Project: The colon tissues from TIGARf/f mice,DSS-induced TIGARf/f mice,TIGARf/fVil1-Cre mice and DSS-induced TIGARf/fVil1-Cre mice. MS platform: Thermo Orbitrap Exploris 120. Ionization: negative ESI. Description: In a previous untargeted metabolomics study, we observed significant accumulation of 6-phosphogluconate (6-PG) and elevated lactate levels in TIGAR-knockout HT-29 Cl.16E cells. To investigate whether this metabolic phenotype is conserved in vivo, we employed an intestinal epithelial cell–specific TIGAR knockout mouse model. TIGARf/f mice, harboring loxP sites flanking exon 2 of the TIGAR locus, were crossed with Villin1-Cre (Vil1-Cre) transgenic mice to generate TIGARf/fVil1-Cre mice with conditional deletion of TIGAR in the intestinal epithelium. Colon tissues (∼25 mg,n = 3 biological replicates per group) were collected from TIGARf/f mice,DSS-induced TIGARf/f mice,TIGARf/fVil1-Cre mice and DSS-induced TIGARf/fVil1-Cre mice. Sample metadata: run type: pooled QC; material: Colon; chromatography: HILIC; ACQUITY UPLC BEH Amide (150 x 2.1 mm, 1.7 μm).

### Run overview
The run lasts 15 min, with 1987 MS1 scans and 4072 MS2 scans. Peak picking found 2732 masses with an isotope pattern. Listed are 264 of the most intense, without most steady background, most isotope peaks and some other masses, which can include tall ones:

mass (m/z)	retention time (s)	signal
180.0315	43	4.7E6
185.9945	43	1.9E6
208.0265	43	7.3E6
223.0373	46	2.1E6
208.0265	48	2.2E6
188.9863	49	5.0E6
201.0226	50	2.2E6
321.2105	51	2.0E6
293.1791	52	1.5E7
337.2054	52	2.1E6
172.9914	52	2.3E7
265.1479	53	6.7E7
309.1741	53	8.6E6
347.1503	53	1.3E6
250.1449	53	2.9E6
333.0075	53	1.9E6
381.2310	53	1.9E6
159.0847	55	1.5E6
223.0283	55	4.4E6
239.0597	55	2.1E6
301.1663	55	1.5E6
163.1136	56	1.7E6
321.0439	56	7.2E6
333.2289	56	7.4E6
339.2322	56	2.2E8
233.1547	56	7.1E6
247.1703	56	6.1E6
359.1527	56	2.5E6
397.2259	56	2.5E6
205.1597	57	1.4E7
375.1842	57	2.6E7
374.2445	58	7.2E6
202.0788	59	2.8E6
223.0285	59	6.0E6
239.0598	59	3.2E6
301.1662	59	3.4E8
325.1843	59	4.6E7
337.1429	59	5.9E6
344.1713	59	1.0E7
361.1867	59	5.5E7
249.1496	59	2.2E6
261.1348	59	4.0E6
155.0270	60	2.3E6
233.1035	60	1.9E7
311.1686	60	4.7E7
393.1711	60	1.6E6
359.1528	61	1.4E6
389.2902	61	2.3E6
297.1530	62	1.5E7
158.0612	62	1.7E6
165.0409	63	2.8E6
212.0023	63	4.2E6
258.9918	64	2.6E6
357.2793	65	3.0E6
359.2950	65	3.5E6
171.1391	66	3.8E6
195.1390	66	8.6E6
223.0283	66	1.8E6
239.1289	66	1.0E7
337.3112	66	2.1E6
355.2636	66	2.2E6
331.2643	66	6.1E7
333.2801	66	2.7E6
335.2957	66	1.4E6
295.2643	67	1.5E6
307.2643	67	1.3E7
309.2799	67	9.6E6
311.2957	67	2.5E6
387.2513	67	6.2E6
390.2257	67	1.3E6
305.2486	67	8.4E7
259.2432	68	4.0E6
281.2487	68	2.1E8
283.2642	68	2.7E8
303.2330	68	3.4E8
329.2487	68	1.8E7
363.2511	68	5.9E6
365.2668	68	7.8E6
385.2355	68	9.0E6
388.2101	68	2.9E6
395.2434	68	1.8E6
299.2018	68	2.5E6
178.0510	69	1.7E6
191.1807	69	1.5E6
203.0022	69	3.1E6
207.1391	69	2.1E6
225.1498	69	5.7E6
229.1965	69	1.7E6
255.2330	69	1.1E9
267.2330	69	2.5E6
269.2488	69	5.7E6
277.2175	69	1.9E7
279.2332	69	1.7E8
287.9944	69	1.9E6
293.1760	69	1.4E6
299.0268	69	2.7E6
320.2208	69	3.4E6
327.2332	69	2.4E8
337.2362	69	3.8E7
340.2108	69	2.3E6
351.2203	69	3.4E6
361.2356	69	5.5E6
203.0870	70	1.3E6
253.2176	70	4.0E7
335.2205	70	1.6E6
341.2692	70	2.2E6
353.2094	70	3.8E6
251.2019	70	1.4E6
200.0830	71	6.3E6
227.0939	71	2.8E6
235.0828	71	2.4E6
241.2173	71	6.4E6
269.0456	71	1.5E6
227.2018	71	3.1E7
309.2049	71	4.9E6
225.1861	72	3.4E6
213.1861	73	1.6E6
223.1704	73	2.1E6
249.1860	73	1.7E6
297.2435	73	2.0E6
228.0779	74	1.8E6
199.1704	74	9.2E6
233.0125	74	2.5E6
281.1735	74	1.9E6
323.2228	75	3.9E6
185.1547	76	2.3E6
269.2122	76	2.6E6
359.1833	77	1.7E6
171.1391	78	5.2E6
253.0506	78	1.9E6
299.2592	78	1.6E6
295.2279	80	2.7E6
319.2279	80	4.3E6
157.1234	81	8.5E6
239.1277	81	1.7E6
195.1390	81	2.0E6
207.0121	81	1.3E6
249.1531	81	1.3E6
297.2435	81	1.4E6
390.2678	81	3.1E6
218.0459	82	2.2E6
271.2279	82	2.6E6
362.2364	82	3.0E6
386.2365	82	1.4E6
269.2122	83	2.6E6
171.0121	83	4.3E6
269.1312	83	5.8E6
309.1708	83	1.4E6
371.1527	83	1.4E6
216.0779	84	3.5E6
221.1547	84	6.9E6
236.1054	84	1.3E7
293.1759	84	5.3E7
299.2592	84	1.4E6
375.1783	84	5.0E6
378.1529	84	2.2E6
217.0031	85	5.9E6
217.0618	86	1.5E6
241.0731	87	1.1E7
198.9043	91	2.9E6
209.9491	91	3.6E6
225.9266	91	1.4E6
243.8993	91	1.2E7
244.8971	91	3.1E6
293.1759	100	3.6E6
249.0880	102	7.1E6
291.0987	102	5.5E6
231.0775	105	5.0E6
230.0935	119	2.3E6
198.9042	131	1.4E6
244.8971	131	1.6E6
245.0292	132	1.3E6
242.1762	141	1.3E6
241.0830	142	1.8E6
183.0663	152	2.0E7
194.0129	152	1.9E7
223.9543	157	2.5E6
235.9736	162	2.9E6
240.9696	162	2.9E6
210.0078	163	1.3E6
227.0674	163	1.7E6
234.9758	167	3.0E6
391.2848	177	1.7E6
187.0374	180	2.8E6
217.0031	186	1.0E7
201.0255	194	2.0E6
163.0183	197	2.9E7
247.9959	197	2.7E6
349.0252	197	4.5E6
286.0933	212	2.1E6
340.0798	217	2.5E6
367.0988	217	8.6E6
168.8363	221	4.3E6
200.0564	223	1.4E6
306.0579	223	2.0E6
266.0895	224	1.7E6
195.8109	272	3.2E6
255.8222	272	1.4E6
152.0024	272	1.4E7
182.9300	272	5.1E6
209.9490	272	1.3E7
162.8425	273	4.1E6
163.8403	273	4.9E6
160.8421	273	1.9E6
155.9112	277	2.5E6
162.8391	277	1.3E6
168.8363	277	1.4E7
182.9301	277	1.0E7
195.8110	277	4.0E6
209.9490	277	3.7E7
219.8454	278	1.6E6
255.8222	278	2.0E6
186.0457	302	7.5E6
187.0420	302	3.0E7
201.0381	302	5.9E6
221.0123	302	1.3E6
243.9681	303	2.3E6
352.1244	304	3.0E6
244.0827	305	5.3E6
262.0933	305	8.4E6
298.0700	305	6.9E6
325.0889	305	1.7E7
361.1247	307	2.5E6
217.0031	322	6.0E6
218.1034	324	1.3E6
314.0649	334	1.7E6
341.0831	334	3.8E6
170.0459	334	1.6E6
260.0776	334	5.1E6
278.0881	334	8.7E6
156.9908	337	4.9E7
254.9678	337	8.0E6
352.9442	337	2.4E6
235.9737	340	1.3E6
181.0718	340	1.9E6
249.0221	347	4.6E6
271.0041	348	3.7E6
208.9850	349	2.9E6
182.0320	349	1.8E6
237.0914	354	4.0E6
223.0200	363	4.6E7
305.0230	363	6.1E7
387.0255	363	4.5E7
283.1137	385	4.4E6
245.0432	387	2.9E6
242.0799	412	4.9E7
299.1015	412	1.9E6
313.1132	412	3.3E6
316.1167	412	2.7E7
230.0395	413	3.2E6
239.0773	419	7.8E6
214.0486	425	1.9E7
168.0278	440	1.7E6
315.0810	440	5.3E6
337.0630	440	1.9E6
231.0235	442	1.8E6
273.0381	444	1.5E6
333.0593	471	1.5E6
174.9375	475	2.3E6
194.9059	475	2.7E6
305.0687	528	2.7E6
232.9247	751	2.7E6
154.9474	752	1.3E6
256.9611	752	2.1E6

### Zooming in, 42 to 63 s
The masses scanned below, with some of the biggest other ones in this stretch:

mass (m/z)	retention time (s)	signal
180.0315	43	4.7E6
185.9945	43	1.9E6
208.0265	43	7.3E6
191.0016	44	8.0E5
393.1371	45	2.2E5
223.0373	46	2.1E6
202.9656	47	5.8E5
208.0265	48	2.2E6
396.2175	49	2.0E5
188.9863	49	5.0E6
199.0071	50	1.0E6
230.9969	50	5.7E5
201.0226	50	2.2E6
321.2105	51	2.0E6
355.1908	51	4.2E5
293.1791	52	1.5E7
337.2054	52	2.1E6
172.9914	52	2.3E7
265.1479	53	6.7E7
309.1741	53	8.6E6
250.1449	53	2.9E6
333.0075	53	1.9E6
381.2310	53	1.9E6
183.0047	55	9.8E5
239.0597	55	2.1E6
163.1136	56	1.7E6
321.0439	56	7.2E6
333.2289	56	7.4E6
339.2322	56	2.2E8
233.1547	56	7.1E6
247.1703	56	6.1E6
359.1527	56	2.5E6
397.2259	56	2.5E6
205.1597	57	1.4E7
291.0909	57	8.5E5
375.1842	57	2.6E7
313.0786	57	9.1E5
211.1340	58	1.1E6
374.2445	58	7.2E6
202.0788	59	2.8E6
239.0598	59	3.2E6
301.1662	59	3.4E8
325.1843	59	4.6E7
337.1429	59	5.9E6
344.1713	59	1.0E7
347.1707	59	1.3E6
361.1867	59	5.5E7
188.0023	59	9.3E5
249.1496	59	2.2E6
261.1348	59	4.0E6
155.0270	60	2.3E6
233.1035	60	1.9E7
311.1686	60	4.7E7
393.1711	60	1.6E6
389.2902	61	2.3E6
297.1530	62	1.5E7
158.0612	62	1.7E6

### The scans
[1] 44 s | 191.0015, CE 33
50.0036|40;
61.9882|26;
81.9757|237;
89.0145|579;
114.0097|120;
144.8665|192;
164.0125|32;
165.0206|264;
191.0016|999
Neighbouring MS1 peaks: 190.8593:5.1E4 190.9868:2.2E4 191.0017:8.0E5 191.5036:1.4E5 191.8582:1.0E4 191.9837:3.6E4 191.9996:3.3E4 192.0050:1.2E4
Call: Likely multiply charged ion. Another ion of the same compound would help confirm this. Confidence 0.90.

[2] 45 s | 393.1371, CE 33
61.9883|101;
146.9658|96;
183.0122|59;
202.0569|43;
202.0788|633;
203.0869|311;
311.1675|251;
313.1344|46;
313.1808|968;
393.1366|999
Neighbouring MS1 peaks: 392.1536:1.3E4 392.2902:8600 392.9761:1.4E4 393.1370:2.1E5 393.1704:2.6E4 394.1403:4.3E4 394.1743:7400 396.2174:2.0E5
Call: Tentative formulas, best first: C20H25O6S- 0.28. Losses from the precursor: SO3 to 313.1808.

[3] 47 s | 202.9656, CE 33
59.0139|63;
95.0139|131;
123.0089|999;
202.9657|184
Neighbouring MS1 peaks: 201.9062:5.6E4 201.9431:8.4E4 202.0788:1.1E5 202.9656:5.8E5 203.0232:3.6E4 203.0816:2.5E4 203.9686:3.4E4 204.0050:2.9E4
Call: Ion C6H3O6S-, likely [M-H]- of C6H4O6S; structure open. Confidence 0.97.
Chance of each structure for C6H4O6S [M-H]-: (3,6-dioxocyclohexa-1,4-dien-1-yl) hydrogen sulfate, O=C1C=CC(=O)C(OS(=O)(=O)O)=C1, p=39% | 2-hydroxy-3,6-dioxocyclohexa-1,4-diene-1-sulfonic acid, O=C1C=CC(=O)C(S(=O)(=O)O)=C1O, p=7% | something else, p=54%
Assigned peaks: m/z 95.0139 C5H3O2- | m/z 202.9657 C6H3O6S- (precursor)

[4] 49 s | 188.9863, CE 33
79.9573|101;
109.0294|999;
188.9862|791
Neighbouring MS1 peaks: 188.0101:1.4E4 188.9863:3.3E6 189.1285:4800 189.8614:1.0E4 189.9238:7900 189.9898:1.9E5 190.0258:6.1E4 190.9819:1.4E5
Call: Ion C6H5O5S-, likely [M-H]- of C6H6O5S; structure open. Confidence 1.00.
Chance of each structure for C6H6O5S [M-H]-: Pyrocatechol sulfate, O=S(=O)(O)Oc1ccccc1O, p=33% | Quinol sulfate, O=S(=O)(O)Oc1ccc(O)cc1, p=5% | something else, p=62%
Assigned peaks: m/z 109.0294 C6H5O2- loss of SO3 | m/z 188.9862 C6H5O5S- (precursor)

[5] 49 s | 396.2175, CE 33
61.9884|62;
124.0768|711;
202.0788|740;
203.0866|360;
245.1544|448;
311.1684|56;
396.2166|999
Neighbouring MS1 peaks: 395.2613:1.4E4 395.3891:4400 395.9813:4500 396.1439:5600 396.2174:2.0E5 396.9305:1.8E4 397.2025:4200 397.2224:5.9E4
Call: Tentative formulas, best first: C24H30NO4- 0.73. Top candidate: [M-H]- of C24H31NO4. If C24H30NO4-: peaks explained: 245.1544 C16H21O2-, 124.0768 C7H10NO-.

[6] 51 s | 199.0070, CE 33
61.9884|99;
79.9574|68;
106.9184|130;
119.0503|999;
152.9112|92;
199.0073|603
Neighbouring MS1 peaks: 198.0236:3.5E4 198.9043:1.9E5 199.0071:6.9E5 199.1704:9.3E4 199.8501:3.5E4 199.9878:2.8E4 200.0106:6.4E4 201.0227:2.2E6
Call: Ion C8H7O4S-, likely [M-H]- of C8H8O4S; structure open. Confidence 0.96. Likely class: Organic sulfuric acids and derivatives.
Chance of each structure for C8H8O4S [M-H]-: (3-ethenylphenyl)oxidanesulfonic acid, C=Cc1cccc(OS(=O)(=O)O)c1, p=19% | 4-vinylphenol sulfate, C=Cc1ccc(OS(=O)(=O)O)cc1, p=10% | 2-phenylethenyl hydrogen sulfate, O=S(=O)(O)OC=Cc1ccccc1, p=4% | something else, p=67%
Assigned peaks: m/z 119.0503 C8H7O- loss of SO3 | m/z 199.0073 C8H7O4S- (precursor)

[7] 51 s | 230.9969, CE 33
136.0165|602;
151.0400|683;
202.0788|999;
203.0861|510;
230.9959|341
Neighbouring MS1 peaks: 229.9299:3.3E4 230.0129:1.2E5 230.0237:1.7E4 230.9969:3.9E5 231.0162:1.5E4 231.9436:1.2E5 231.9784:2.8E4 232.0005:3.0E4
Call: The ion is C8H7O6S-.

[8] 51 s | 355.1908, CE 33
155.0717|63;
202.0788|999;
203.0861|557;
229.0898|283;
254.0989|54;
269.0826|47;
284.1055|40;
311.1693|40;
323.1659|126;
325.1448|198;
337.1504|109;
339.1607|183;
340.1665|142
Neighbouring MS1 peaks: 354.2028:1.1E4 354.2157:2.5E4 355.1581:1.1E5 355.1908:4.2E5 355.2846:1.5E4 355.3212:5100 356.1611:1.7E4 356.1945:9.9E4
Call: Tentative formulas, best first: C22H27O4- 0.56. Top candidate: [M-H]- of C22H28O4. If C22H27O4-: peaks explained: 339.1607 C21H23O4-, 325.1448 C20H21O4-, 323.1659 C21H23O3-, 269.0826 C16H13O4-, 155.0717 C8H11O3-.

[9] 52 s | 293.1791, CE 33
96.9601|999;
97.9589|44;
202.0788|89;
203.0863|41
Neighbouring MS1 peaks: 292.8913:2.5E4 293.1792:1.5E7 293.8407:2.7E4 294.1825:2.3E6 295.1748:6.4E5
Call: Ion C14H29O4S-, likely [M-H]- of C14H30O4S; structure open. Confidence 0.97.
Chance of each structure for C14H30O4S [M-H]-: sodium-tetradecyl-sulfate, CCCCC(CC)CCC(CC(C)C)OS(=O)(=O)O, p=49% | Myristyl sulfate, CCCCCCCCCCCCCCOS(=O)(=O)O, p=12% | 7-methyltridecyl hydrogen sulfate, CCCCCCC(C)CCCCCCOS(=O)(=O)O, p=3% | something else, p=36%
Assigned peaks: m/z 96.9601 HO4S-

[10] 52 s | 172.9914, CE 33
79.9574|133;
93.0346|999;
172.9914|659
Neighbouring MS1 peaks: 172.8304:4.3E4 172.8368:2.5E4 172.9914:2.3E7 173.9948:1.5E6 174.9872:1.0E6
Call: C6H6O4S, seen as [M-H]-; assigned to Phenylsulfate, O=S(=O)(O)Oc1ccccc1. Confidence 0.94. Likely class: Organic sulfuric acids and derivatives.
Chance of each structure for C6H6O4S [M-H]-: Phenylsulfate, O=S(=O)(O)Oc1ccccc1, p=94% | something else, p=6%
Assigned peaks: m/z 93.0346 C6H5O- loss of SO3 | m/z 172.9914 C6H5O4S- (precursor)

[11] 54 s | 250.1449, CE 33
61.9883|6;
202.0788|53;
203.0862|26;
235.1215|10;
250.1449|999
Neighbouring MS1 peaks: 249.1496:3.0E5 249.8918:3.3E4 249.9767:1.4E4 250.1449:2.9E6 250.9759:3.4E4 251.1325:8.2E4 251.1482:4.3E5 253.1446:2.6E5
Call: Tentative composition C14H20NO3-.

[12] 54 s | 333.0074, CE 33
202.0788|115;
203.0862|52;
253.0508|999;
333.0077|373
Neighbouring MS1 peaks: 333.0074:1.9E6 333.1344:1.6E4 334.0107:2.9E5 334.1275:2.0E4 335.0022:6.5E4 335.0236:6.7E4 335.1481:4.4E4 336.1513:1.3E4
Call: Ion C15H9O7S-, likely [M-H]- of C15H10O7S; structure open. Confidence 0.97. Likely class: Isoflavonoids.
Assigned peaks: m/z 253.0508 C15H9O4- loss of SO3 | m/z 333.0077 C15H9O7S- (precursor)

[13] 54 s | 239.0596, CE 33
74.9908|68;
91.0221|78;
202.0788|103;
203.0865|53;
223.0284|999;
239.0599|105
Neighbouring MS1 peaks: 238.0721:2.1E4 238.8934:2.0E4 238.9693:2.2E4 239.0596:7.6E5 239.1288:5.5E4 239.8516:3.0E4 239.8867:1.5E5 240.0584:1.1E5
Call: Tentative formulas, best first: C8H15O6S- 0.42.

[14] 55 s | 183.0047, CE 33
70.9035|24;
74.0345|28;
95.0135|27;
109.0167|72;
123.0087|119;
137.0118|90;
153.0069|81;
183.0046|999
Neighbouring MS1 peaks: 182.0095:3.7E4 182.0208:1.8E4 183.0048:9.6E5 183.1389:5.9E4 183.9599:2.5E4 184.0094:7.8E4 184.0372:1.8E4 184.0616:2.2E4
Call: The ion is C6H3N2O5-.

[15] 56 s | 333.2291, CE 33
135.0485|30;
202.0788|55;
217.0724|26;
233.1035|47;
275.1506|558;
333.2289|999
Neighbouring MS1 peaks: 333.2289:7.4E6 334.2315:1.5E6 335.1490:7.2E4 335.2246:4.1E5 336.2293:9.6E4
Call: Tentative formulas, best first: C17H33O6- 0.31.

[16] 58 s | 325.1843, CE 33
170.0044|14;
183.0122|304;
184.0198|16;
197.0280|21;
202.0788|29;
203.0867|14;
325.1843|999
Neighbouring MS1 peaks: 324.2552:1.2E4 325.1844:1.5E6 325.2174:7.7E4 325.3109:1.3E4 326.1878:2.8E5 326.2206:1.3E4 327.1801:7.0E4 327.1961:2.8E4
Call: Tentatively 4-dodecan-6-ylbenzenesulfonic acid, CCCCCCC(CCCCC)c1ccc(S(=O)(=O)O)cc1 or a related isomer (C18H30O3S, [M-H]-). Confidence 0.52. Likely class: Benzene and substituted derivatives.
Assigned peaks: m/z 183.0122 C8H7O3S- | m/z 197.0280 C9H9O3S- | m/z 325.1843 C18H29O3S- (precursor)

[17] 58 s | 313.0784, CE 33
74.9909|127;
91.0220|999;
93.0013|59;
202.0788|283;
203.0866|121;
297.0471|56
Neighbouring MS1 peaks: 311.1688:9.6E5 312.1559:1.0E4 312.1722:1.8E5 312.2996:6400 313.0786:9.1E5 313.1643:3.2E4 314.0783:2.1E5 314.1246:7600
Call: Tentative formulas, best first: C14H18ClN2O2S- 0.50.

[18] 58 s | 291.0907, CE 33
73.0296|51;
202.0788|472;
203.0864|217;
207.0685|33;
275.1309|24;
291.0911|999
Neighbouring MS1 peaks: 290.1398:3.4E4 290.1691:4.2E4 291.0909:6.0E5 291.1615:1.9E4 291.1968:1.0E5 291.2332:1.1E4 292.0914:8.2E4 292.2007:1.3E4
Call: Tentative formulas, best first: C14H16N2O3P- 0.81. Top candidate: [M-H]- of C14H17N2O3P. By mass alone: 73.0296 C3H5O2-.

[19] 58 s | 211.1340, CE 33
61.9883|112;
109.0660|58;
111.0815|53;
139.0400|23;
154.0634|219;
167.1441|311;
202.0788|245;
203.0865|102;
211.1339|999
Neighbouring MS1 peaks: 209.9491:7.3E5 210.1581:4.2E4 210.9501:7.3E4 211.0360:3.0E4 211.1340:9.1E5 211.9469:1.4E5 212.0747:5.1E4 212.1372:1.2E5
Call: The ion is C12H19O3-. Confidence 0.98.
Assigned peaks: m/z 109.0660 C7H9O- | m/z 111.0815 C7H11O- | m/z 139.0400 C7H7O3- loss of C5H12 | m/z 154.0634 C8H10O3-• | m/z 167.1441 C11H19O- loss of CO2 | m/z 211.1339 C12H19O3- (precursor)

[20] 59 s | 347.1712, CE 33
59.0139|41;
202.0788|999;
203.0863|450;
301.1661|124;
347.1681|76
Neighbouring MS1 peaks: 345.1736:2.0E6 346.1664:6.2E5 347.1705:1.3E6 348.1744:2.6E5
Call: Tentative formulas, best first: C16H27O8- 0.66. If C16H27O8-: assigned ions: 301.1661 C15H25O6-, 59.0139 C2H3O2-. Losses from the precursor: CH2O2 to 301.1661.

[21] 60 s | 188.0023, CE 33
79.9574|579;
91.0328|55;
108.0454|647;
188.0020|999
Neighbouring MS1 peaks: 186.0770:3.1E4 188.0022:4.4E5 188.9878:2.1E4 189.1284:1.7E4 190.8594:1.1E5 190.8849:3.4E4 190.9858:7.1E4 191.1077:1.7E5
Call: Ion C6H6NO4S-, likely [M-H]- of C6H7NO4S; structure open. Confidence 0.94.
Chance of each structure for C6H7NO4S [M-H]-: Cc1ccc(OS(=O)(=O)O)cn1 (in silico), p=11% | 2-Aminophenyl sulfate, Nc1ccccc1OS(=O)(=O)O, p=10% | 2-aminophenol-4-sulfonic acid, Nc1cc(S(=O)(=O)O)ccc1O, p=10% | something else, p=69%
Assigned peaks: m/z 108.0454 C6H6NO- loss of SO3 | m/z 188.0020 C6H6NO4S- (precursor)

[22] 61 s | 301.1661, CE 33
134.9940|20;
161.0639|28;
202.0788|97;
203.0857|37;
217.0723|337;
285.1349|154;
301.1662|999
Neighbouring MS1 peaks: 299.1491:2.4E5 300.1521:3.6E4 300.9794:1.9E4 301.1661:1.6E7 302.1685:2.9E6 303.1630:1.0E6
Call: Tentative formulas, best first: C15H25O6- 0.81. Top candidate: [M-H]- of C15H26O6. If C15H25O6-: fragment formulas: 285.1349 C14H21O6-, 217.0723 C9H13O6-, 134.9940 C3H3O6-.

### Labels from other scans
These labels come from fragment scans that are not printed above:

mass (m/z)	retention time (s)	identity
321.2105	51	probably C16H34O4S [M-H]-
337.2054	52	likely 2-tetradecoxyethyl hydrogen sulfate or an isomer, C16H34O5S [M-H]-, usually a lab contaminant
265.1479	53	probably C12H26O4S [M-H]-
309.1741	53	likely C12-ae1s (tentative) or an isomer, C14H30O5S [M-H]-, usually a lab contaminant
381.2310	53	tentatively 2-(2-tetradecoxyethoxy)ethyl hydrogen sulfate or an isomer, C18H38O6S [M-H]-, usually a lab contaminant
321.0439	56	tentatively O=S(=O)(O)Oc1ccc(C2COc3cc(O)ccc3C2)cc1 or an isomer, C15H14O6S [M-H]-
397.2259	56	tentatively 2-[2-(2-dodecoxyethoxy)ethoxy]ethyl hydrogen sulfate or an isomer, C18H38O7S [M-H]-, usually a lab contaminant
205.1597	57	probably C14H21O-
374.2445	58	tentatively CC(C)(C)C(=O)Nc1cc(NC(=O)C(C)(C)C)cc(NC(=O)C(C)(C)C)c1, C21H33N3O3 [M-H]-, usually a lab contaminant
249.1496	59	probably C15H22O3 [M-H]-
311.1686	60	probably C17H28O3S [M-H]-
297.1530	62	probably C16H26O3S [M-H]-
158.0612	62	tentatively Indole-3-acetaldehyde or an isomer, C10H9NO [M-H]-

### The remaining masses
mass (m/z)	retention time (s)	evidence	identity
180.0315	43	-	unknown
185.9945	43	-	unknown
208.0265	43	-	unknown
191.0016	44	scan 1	probably a multiply charged ion
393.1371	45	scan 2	unknown
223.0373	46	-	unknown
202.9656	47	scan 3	probably C6H4O6S [M-H]-
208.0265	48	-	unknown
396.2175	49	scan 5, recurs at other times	unknown (perhaps background, or a peak's tail)
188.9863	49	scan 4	probably C6H6O5S [M-H]-
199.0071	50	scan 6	probably C8H8O4S [M-H]-
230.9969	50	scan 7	probably C8H7O6S-
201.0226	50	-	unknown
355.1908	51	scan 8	unknown
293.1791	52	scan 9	probably C14H30O4S [M-H]-
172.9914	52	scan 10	Phenylsulfate, C6H6O4S [M-H]-
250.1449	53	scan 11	tentatively C14H20NO3-
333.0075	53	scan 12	probably C15H10O7S [M-H]-
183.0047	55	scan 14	probably C6H3N2O5-
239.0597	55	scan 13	unknown
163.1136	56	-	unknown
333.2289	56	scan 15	unknown
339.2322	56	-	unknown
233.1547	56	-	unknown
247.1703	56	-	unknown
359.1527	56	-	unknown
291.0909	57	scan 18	unknown
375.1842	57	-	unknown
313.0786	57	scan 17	unknown
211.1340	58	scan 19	C12H19O3-
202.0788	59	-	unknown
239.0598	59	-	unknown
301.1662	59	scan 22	unknown
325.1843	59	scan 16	tentatively 4-dodecan-6-ylbenzenesulfonic acid or an isomer, C18H30O3S [M-H]-, usually a lab contaminant
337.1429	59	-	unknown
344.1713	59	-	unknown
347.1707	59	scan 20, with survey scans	probably an isotope peak of 344.1713
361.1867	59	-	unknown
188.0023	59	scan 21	probably C6H7NO4S [M-H]-
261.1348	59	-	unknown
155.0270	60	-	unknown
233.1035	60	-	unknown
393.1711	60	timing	probably [M-H+HCOONa]- of the molecule that gives 325.1843 (tentatively 4-dodecan-6-ylbenzenesulfonic acid or an isomer), usually a lab contaminant
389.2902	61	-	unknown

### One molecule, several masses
- At 59 s, 2 masses probably come from one molecule, tentatively 4-dodecan-6-ylbenzenesulfonic acid or an isomer (C18H30O3S), usually a lab contaminant: 325.1843 [M-H]- and 393.1711 [M-H+HCOONa]-.